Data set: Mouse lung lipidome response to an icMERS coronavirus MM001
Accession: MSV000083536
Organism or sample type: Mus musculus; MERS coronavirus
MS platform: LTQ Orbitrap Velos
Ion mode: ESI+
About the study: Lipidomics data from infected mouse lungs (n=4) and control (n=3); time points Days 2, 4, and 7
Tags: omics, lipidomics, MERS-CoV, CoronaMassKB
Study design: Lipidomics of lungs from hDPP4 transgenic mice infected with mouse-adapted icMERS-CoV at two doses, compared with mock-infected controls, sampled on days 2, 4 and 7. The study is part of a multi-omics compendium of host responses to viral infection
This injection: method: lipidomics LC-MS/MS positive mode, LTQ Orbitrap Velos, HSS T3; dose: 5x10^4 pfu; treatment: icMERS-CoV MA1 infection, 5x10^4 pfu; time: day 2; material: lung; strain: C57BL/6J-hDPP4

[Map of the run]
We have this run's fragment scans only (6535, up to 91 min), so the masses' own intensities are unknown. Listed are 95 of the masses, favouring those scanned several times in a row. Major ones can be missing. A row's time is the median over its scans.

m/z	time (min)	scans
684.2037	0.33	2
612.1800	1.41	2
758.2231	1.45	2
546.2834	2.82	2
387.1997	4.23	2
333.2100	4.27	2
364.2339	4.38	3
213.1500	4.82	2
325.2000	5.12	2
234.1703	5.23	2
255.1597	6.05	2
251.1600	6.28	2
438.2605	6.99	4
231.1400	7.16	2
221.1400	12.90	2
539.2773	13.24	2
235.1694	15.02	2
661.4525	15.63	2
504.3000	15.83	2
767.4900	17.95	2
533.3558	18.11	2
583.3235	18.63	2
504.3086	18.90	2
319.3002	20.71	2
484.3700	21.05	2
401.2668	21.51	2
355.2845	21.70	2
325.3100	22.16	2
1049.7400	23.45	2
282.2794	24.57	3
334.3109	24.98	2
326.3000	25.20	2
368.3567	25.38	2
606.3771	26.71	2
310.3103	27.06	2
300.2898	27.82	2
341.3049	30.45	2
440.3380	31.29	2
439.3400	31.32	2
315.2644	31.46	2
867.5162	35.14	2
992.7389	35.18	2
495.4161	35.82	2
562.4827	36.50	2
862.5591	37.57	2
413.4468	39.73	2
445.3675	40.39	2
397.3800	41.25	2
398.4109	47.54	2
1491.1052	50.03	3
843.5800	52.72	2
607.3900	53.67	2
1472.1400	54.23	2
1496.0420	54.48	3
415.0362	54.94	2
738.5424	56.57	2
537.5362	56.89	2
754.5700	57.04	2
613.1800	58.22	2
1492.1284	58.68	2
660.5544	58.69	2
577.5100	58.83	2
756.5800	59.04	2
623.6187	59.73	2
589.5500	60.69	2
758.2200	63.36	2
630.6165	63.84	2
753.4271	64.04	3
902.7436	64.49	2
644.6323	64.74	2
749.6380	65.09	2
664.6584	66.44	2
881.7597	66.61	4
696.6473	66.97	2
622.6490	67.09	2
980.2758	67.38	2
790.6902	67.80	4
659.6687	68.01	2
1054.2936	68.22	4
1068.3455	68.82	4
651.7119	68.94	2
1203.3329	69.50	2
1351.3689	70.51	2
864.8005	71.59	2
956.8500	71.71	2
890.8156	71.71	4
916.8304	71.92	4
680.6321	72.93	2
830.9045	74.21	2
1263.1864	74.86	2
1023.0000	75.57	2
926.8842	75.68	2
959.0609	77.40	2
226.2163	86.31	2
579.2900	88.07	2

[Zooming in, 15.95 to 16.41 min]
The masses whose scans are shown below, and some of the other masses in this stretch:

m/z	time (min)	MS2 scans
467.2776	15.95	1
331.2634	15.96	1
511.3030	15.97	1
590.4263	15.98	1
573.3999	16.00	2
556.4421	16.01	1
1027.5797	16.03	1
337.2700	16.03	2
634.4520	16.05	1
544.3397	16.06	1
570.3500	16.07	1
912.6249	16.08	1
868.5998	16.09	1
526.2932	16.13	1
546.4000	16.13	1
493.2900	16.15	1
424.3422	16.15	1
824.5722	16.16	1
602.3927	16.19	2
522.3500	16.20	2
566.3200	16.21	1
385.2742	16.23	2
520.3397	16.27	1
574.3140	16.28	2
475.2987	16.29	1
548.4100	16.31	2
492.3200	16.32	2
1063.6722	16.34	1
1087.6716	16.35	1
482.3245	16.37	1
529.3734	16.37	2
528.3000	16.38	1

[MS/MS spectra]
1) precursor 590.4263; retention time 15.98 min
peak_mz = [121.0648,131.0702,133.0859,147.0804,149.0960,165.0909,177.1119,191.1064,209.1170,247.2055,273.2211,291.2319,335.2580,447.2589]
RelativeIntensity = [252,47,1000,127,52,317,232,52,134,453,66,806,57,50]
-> [M+NH4]+ of C31H56O9; a weak lead is CCCCCCCCCc1ccc(OCCOCCOCCOCCOCCOCCOCCOCCO)cc1 or something close to it. Confidence 0.52. Class: Phenol ethers.
Chance of each structure for C31H56O9 [M+NH4]+:
  CCCCCCCCCc1ccc(OCCOCCOCCOCCOCCOCCOCCOCCO)cc1, p=0.23
  CCCCCCC(C)(C)c1ccc(OCCOCCOCCOCCOCCOCCOCCOCCO)cc1, p=0.08
  CCCCC(CCCC)c1ccc(OCCOCCOCCOCCOCCOCCOCCOCCO)cc1, p=0.04
  CCC(C)CCC(CC)c1ccc(OCCOCCOCCOCCOCCOCCOCCOCCO)cc1, p=0.04
  something else, p=0.61
Fragment ions:
  121.0648: C8H9O+
  131.0702: C6H11O3+
  147.0804: C10H11O+
  149.0960: C10H13O+
  165.0909: C10H13O2+
  191.1064: C12H15O2+
  209.1170: C12H17O3+
  247.2055: C17H27O+
  273.2211: C19H29O+
  291.2319: C19H31O2+
  447.2589: C22H39O9+

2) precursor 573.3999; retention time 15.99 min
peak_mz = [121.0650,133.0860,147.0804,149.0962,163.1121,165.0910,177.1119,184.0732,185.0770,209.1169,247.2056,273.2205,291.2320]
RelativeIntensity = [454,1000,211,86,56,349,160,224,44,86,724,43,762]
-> Comes out with scan 1, and together they fit one molecule, C31H56O9, as [M+NH4]+ there and [M+H]+ here. Tentatively CCCCCCCCCc1ccc(OCCOCCOCCOCCOCCOCCOCCOCCO)cc1 (C31H56O9, [M+H]+). Confidence 0.54. Class: Phenol ethers.
Chance of each structure for C31H56O9 [M+H]+:
  CCCCCCCCCc1ccc(OCCOCCOCCOCCOCCOCCOCCOCCO)cc1, p=0.54
  CCCCCCC(C)(C)c1ccc(OCCOCCOCCOCCOCCOCCOCCOCCO)cc1, p=0.03
  CCC(C)CCC(CC)c1ccc(OCCOCCOCCOCCOCCOCCOCCOCCO)cc1, p=0.03
  something else, p=0.40
Fragment ions:
  121.0650: C8H9O+
  147.0804: C10H11O+
  149.0962: C10H13O+
  163.1121: C11H15O+
  165.0910: C10H13O2+
  209.1169: C12H17O3+
  247.2056: C17H27O+
  273.2205: C19H29O+
  291.2320: C19H31O2+

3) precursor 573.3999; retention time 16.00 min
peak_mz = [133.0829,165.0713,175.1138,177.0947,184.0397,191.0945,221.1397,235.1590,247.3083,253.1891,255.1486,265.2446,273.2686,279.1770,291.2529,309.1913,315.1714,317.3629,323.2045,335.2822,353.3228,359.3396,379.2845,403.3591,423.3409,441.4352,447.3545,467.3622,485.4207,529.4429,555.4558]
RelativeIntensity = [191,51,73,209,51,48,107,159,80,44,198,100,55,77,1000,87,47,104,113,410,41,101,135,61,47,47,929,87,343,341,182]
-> Comes out with scan 1, and together they fit one molecule, C31H56O9, as [M+NH4]+ there and [M+H]+ here. That would make the ion C31H57O9+.

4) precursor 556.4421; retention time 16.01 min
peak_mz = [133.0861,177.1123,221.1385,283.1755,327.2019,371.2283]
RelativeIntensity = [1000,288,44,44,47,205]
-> [M+NH4]+ of C28H58O9; a weak lead is Octaethylene glycol monododecyl ether, CCCCCCCCCCCCOCCOCCOCCOCCOCCOCCOCCOCCO or something close to it. Confidence 0.51. Class: Organooxygen compounds.
Chance of each structure for C28H58O9 [M+NH4]+:
  Octaethylene glycol monododecyl ether, CCCCCCCCCCCCOCCOCCOCCOCCOCCOCCOCCOCCO, p=0.39
  something else, p=0.61
Fragment ions:
  133.0861: C6H13O3+
  177.1123: C8H17O4+
  221.1385: C10H21O5+
  283.1755: C12H27O7+
  327.2019: C14H31O8+
  371.2283: C16H35O9+

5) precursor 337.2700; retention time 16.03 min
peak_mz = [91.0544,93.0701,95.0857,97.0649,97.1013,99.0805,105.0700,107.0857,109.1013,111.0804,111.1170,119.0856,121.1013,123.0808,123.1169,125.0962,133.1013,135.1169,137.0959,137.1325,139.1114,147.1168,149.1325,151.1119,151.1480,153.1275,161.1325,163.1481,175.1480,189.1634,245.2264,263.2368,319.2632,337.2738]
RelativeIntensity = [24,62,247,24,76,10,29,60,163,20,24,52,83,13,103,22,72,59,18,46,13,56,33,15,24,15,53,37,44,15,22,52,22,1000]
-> Ion formula C21H37O3+; adduct and structure open. Confidence 1.00.
Fragment ions:
  91.0544: C7H7+
  93.0701: C7H9+
  95.0857: C7H11+
  97.0649: C6H9O+
  97.1013: C7H13+
  99.0805: C6H11O+
  105.0700: C8H9+
  107.0857: C8H11+
  109.1013: C8H13+
  111.0804: C7H11O+
  111.1170: C8H15+
  119.0856: C9H11+
  121.1013: C9H13+
  123.0808: C8H11O+
  123.1169: C9H15+
  125.0962: C8H13O+
  133.1013: C10H13+
  135.1169: C10H15+
  137.0959: C9H13O+
  137.1325: C10H17+
  139.1114: C9H15O+
  147.1168: C11H15+
  149.1325: C11H17+
  151.1119: C10H15O+
  151.1480: C11H19+
  153.1275: C10H17O+
  161.1325: C12H17+
  163.1481: C12H19+
  175.1480: C13H19+
  189.1634: C14H21+
  245.2264: C18H29+ (C3H8O3 lost)
  263.2368: C18H31O+ (C3H6O2 lost)
  319.2632: C21H35O2+ (H2O lost)
  337.2738: C21H37O3+ precursor

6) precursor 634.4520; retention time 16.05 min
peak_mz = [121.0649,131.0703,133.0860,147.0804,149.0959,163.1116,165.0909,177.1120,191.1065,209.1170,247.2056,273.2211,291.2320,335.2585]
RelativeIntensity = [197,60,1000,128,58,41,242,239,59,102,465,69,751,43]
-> [M+NH4]+ of C33H60O10: Nonoxynol-9, CCCCCCCCCc1ccc(OCCOCCOCCOCCOCCOCCOCCOCCOCCO)cc1, or an isomer much like it. Confidence 0.97. Class: Phenol ethers.
Chance of each structure for C33H60O10 [M+NH4]+:
  Nonoxynol-9, CCCCCCCCCc1ccc(OCCOCCOCCOCCOCCOCCOCCOCCOCCO)cc1, p=0.26
  CCC(C)CCC(CC)c1ccc(OCCOCCOCCOCCOCCOCCOCCOCCOCCO)cc1, p=0.07
  CCC(C)CC(C)(CC)c1ccc(OCCOCCOCCOCCOCCOCCOCCOCCOCCO)cc1, p=0.06
  CCCCCCC(C)(C)c1ccc(OCCOCCOCCOCCOCCOCCOCCOCCOCCO)cc1, p=0.05
  something else, p=0.56
Fragment ions:
  121.0649: C8H9O+
  131.0703: C6H11O3+
  133.0860: C6H13O3+
  147.0804: C10H11O+
  149.0959: C10H13O+
  163.1116: C11H15O+
  165.0909: C10H13O2+
  177.1120: C8H17O4+
  191.1065: C12H15O2+
  209.1170: C12H17O3+
  247.2056: C17H27O+
  273.2211: C19H29O+
  291.2320: C19H31O2+
  335.2585: C21H35O3+

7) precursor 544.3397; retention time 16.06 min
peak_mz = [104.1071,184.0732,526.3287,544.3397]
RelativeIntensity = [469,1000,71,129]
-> [M+H]+ of LPC 20:4, C28H50NO7P (rule-based lipid annotation). Double-bond position and branching are not determined.
Fragment ions:
  104.1071: C5H14NO+
  184.0732: C5H15NO4P+
  526.3287: C28H49NO6P+ (H2O lost)
  544.3397: C28H51NO7P+ precursor

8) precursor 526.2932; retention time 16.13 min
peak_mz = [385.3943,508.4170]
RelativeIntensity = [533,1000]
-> Tentative composition C30H36N7O2+. This scan alone may not settle the call. Much of the strong signal is not assigned to this ion.

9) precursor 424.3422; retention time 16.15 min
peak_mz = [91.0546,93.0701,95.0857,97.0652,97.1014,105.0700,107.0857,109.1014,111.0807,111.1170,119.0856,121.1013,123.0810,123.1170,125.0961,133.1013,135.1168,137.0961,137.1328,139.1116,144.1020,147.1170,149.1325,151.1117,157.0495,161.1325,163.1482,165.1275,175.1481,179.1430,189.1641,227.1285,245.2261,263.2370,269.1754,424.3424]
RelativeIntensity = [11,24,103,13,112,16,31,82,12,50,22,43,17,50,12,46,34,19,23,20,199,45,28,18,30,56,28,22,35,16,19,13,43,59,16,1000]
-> Tentative composition C25H46NO4+. The call may need more than this one scan. Confidence 0.62.
Fragment ions:
  91.0546: C7H7+
  93.0701: C7H9+
  95.0857: C7H11+
  97.0652: C6H9O+
  97.1014: C7H13+
  105.0700: C8H9+
  107.0857: C8H11+
  109.1014: C8H13+
  111.0807: C7H11O+
  111.1170: C8H15+
  119.0856: C9H11+
  121.1013: C9H13+
  123.0810: C8H11O+
  123.1170: C9H15+
  125.0961: C8H13O+
  133.1013: C10H13+
  135.1168: C10H15+
  137.0961: C9H13O+
  137.1328: C10H17+
  139.1116: C9H15O+
  147.1170: C11H15+
  149.1325: C11H17+
  151.1117: C10H15O+
  157.0495: C7H9O4+
  161.1325: C12H17+
  163.1482: C12H19+
  165.1275: C11H17O+
  175.1481: C13H19+
  179.1430: C12H19O+
  189.1641: C14H21+
  227.1285: C12H19O4+
  245.2261: C18H29+
  263.2370: C18H31O+
  269.1754: C15H25O4+
  424.3424: C25H46NO4+ precursor

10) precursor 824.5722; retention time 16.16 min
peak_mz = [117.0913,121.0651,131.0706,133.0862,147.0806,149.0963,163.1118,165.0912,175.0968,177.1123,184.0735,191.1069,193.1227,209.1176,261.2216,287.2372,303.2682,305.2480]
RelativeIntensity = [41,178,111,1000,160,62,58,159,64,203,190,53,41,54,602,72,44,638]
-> Tentative composition C42H82NO14+. Confidence 0.66.
Chance of each structure for C42H78O14 [M+NH4]+:
  CCCCCCCCCCc1ccc(OCCOCCOCCOCCOCCOCCOCCOCCOCCOCCOCCOCCOCCO)cc1 (in silico), p=0.19
  something else, p=0.81
Fragment ions:
  117.0913: C6H13O2+
  121.0651: C8H9O+
  131.0706: C6H11O3+
  133.0862: C6H13O3+
  147.0806: C10H11O+
  149.0963: C10H13O+
  163.1118: C11H15O+
  165.0912: C10H13O2+
  175.0968: C8H15O4+
  177.1123: C8H17O4+
  191.1069: C12H15O2+
  193.1227: C12H17O2+
  209.1176: C12H17O3+
  261.2216: C18H29O+
  287.2372: C20H31O+
  303.2682: C21H35O+
  305.2480: C20H33O2+

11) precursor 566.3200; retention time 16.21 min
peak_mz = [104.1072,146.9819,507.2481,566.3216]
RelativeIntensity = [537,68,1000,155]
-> Likely the lipid LPC 20:4 (C28H50NO7P, [M+Na]+). Confidence 0.89.
Fragment ions:
  104.1072: C5H14NO+
  146.9819: C2H5NaO4P+
  507.2481: C25H41NaO7P+ (C3H9N lost)
  566.3216: C28H50NNaO7P+ precursor

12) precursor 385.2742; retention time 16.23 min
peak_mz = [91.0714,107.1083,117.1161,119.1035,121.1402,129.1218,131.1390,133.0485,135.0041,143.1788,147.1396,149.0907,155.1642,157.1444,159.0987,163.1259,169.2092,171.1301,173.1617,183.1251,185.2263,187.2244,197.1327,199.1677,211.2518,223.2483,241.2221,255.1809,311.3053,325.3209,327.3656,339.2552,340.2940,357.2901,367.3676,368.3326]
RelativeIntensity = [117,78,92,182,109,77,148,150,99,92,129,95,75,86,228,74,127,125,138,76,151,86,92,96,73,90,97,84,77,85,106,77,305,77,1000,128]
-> Ion formula C25H37O3+; adduct and structure open. This scan alone may not settle the call. Much of the strong signal is not assigned to this ion.

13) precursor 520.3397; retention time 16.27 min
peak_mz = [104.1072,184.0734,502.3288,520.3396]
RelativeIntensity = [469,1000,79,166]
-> lysophosphatidylcholine; LPC 18:2; C26H50NO7P; [M+H]+.
Fragment ions:
  104.1072: C5H14NO+
  184.0734: C5H15NO4P+
  502.3288: C26H49NO6P+ (H2O lost)
  520.3396: C26H51NO7P+ precursor

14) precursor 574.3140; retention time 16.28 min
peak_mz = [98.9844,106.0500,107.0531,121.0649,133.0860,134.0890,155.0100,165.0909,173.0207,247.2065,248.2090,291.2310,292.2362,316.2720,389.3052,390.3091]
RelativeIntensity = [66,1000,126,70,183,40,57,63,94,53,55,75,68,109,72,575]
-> Tentative composition C28H49NO9P+. Confidence 0.53.
Fragment ions:
  98.9844: H4O4P+
  106.0500: C3H8NO3+
  121.0649: C8H9O+
  133.0860: C6H13O3+
  155.0100: C3H8O5P+
  165.0909: C10H13O2+
  173.0207: C3H10O6P+
  247.2065: C17H27O+
  291.2310: C19H31O2+
  389.3052: C25H41O3+

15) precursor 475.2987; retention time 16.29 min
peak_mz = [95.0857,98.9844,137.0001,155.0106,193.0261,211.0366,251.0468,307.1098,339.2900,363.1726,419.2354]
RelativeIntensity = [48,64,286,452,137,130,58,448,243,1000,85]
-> Tentatively bis(2,4-ditert-butylphenyl) hydrogen phosphate, CC(C)(C)c1ccc(OP(=O)(O)Oc2ccc(C(C)(C)C)cc2C(C)(C)C)c(C(C)(C)C)c1 (C28H43O4P, [M+H]+). Confidence 0.52. Class: Organic phosphoric acids and derivatives. This scan alone may not settle the call.
Chance of each structure for C28H43O4P [M+H]+:
  bis(2,4-ditert-butylphenyl) hydrogen phosphate, CC(C)(C)c1ccc(OP(=O)(O)Oc2ccc(C(C)(C)C)cc2C(C)(C)C)c(C(C)(C)C)c1, p=0.52
  something else, p=0.48
Fragment ions:
  95.0857: C7H11+
  98.9844: H4O4P+
  137.0001: C3H6O4P+
  251.0468: C12H12O4P+
  307.1098: C16H20O4P+
  363.1726: C20H28O4P+
  419.2354: C24H36O4P+ (C4H8 lost)

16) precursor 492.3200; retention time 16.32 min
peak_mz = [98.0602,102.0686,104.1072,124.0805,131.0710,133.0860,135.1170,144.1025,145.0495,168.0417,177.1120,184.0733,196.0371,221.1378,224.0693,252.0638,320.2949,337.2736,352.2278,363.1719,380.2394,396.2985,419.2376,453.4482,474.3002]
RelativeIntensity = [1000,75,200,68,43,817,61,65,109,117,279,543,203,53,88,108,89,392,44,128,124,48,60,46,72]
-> By mass alone: 135.1170 C10H15+, 104.1072 C5H14NO+. Possible markers: 104.1072 (choline). Tentative formulas, best first: C30H42N3O3+ 0.10.

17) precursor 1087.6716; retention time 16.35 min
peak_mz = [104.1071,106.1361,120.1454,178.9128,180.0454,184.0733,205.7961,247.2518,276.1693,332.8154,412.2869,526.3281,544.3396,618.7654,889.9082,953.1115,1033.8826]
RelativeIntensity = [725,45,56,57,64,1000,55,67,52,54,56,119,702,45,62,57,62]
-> Likely the lipid LPC 20:4 (C28H50NO7P, [2M+H]+). This ion alone may not settle the call. Confidence 0.72.
Fragment ions:
  104.1071: C5H14NO+
  184.0733: C5H15NO4P+

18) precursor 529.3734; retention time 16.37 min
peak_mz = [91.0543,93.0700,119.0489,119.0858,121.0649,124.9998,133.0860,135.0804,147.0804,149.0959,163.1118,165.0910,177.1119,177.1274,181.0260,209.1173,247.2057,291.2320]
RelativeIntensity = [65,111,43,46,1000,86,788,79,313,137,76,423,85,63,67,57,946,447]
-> Ion C29H53O8+, likely [M+H]+ of C29H52O8; structure open. Confidence 0.95. Class: Phenol ethers.
Chance of each structure for C29H52O8 [M+H]+:
  CCCCCCCCCc1ccc(OCCOCCOCCOCCOCCOCCOCCO)cc1, p=0.50
  CCCCCCCCCc1ccccc1OCCOCCOCCOCCOCCOCCOCCO, p=0.07
  something else, p=0.43
Fragment ions:
  91.0543: C7H7+
  93.0700: C7H9+
  119.0489: C8H7O+
  119.0858: C9H11+
  121.0649: C8H9O+
  135.0804: C9H11O+
  147.0804: C10H11O+
  149.0959: C10H13O+
  163.1118: C11H15O+
  165.0910: C10H13O2+
  177.1274: C12H17O+
  209.1173: C12H17O3+
  247.2057: C17H27O+
  291.2320: C19H31O2+

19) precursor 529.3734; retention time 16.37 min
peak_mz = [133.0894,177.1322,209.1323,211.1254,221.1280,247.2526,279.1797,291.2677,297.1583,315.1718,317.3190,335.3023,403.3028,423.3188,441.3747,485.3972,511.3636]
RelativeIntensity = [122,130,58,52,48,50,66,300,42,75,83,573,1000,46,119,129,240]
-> Ion C29H53O8+, likely [M+H]+ of C29H52O8; structure open. This scan alone may not settle the call. Confidence 0.90.
Chance of each structure for C29H52O8 [M+H]+:
  CCCCCCCCCc1ccc(OCCOCCOCCOCCOCCOCCOCCO)cc1, p=0.45
  CCCCCCCCCc1ccccc1OCCOCCOCCOCCOCCOCCOCCO, p=0.06
  something else, p=0.49
Fragment ions:
  209.1323: C16H17+
  279.1797: C13H27O6+
  291.2677: C20H35O+
  317.3190: C23H41+
  403.3028: C22H43O6+
  511.3636: C29H51O7+ (H2O lost)

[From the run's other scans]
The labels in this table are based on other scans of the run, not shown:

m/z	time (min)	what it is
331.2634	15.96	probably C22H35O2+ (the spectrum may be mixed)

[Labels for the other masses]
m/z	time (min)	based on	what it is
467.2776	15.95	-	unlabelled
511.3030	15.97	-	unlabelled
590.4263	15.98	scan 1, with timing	probably [M+NH4]+ of the molecule that gives 573.3999 (tentatively CCCCCCCCCc1ccc(OCCOCCOCCOCCOCCOCCOCCOCCO)cc1), usually a lab contaminant
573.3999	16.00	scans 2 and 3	tentatively CCCCCCCCCc1ccc(OCCOCCOCCOCCOCCOCCOCCOCCO)cc1, C31H56O9 [M+H]+, usually a lab contaminant
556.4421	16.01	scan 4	tentatively Octaethylene glycol monododecyl ether or an isomer, C28H58O9 [M+NH4]+, usually a lab contaminant
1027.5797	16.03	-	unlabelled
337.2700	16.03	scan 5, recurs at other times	C21H37O3+ (perhaps background, or a peak's tail)
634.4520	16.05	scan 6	Nonoxynol-9 or an isomer, C33H60O10 [M+NH4]+, usually a lab contaminant
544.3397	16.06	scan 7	LPC 20:4, C28H50NO7P [M+H]+
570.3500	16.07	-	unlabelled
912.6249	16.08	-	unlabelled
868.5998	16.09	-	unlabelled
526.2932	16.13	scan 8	tentatively C30H36N7O2+ (the spectrum may be mixed)
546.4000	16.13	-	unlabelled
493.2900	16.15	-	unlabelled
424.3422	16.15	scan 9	tentatively C25H46NO4+
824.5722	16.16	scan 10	tentatively C42H82NO14+
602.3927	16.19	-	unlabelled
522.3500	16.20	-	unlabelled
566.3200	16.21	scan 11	likely LPC 20:4, C28H50NO7P [M+Na]+
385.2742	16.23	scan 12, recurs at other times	probably C25H37O3+ (the spectrum may be mixed) (perhaps background, or a peak's tail)
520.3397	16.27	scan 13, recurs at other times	LPC 18:2, C26H50NO7P [M+H]+ (perhaps background, or a peak's tail)
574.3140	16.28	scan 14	tentatively C28H49NO9P+
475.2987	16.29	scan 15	tentatively bis(2,4-ditert-butylphenyl) hydrogen phosphate, C28H43O4P [M+H]+, usually a lab contaminant
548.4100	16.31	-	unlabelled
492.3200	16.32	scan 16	unlabelled
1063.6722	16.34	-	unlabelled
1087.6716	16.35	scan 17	likely LPC 20:4, C28H50NO7P [2M+H]+
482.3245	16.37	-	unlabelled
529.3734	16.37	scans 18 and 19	probably C29H52O8 [M+H]+, in a PEG-type series, so probably a contaminant
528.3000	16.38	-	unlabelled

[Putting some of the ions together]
- At 16.00 min, 2 masses probably come from one molecule, tentatively CCCCCCCCCc1ccc(OCCOCCOCCOCCOCCOCCOCCOCCO)cc1 (C31H56O9), usually a lab contaminant: 573.3999 [M+H]+ and 590.4263 [M+NH4]+.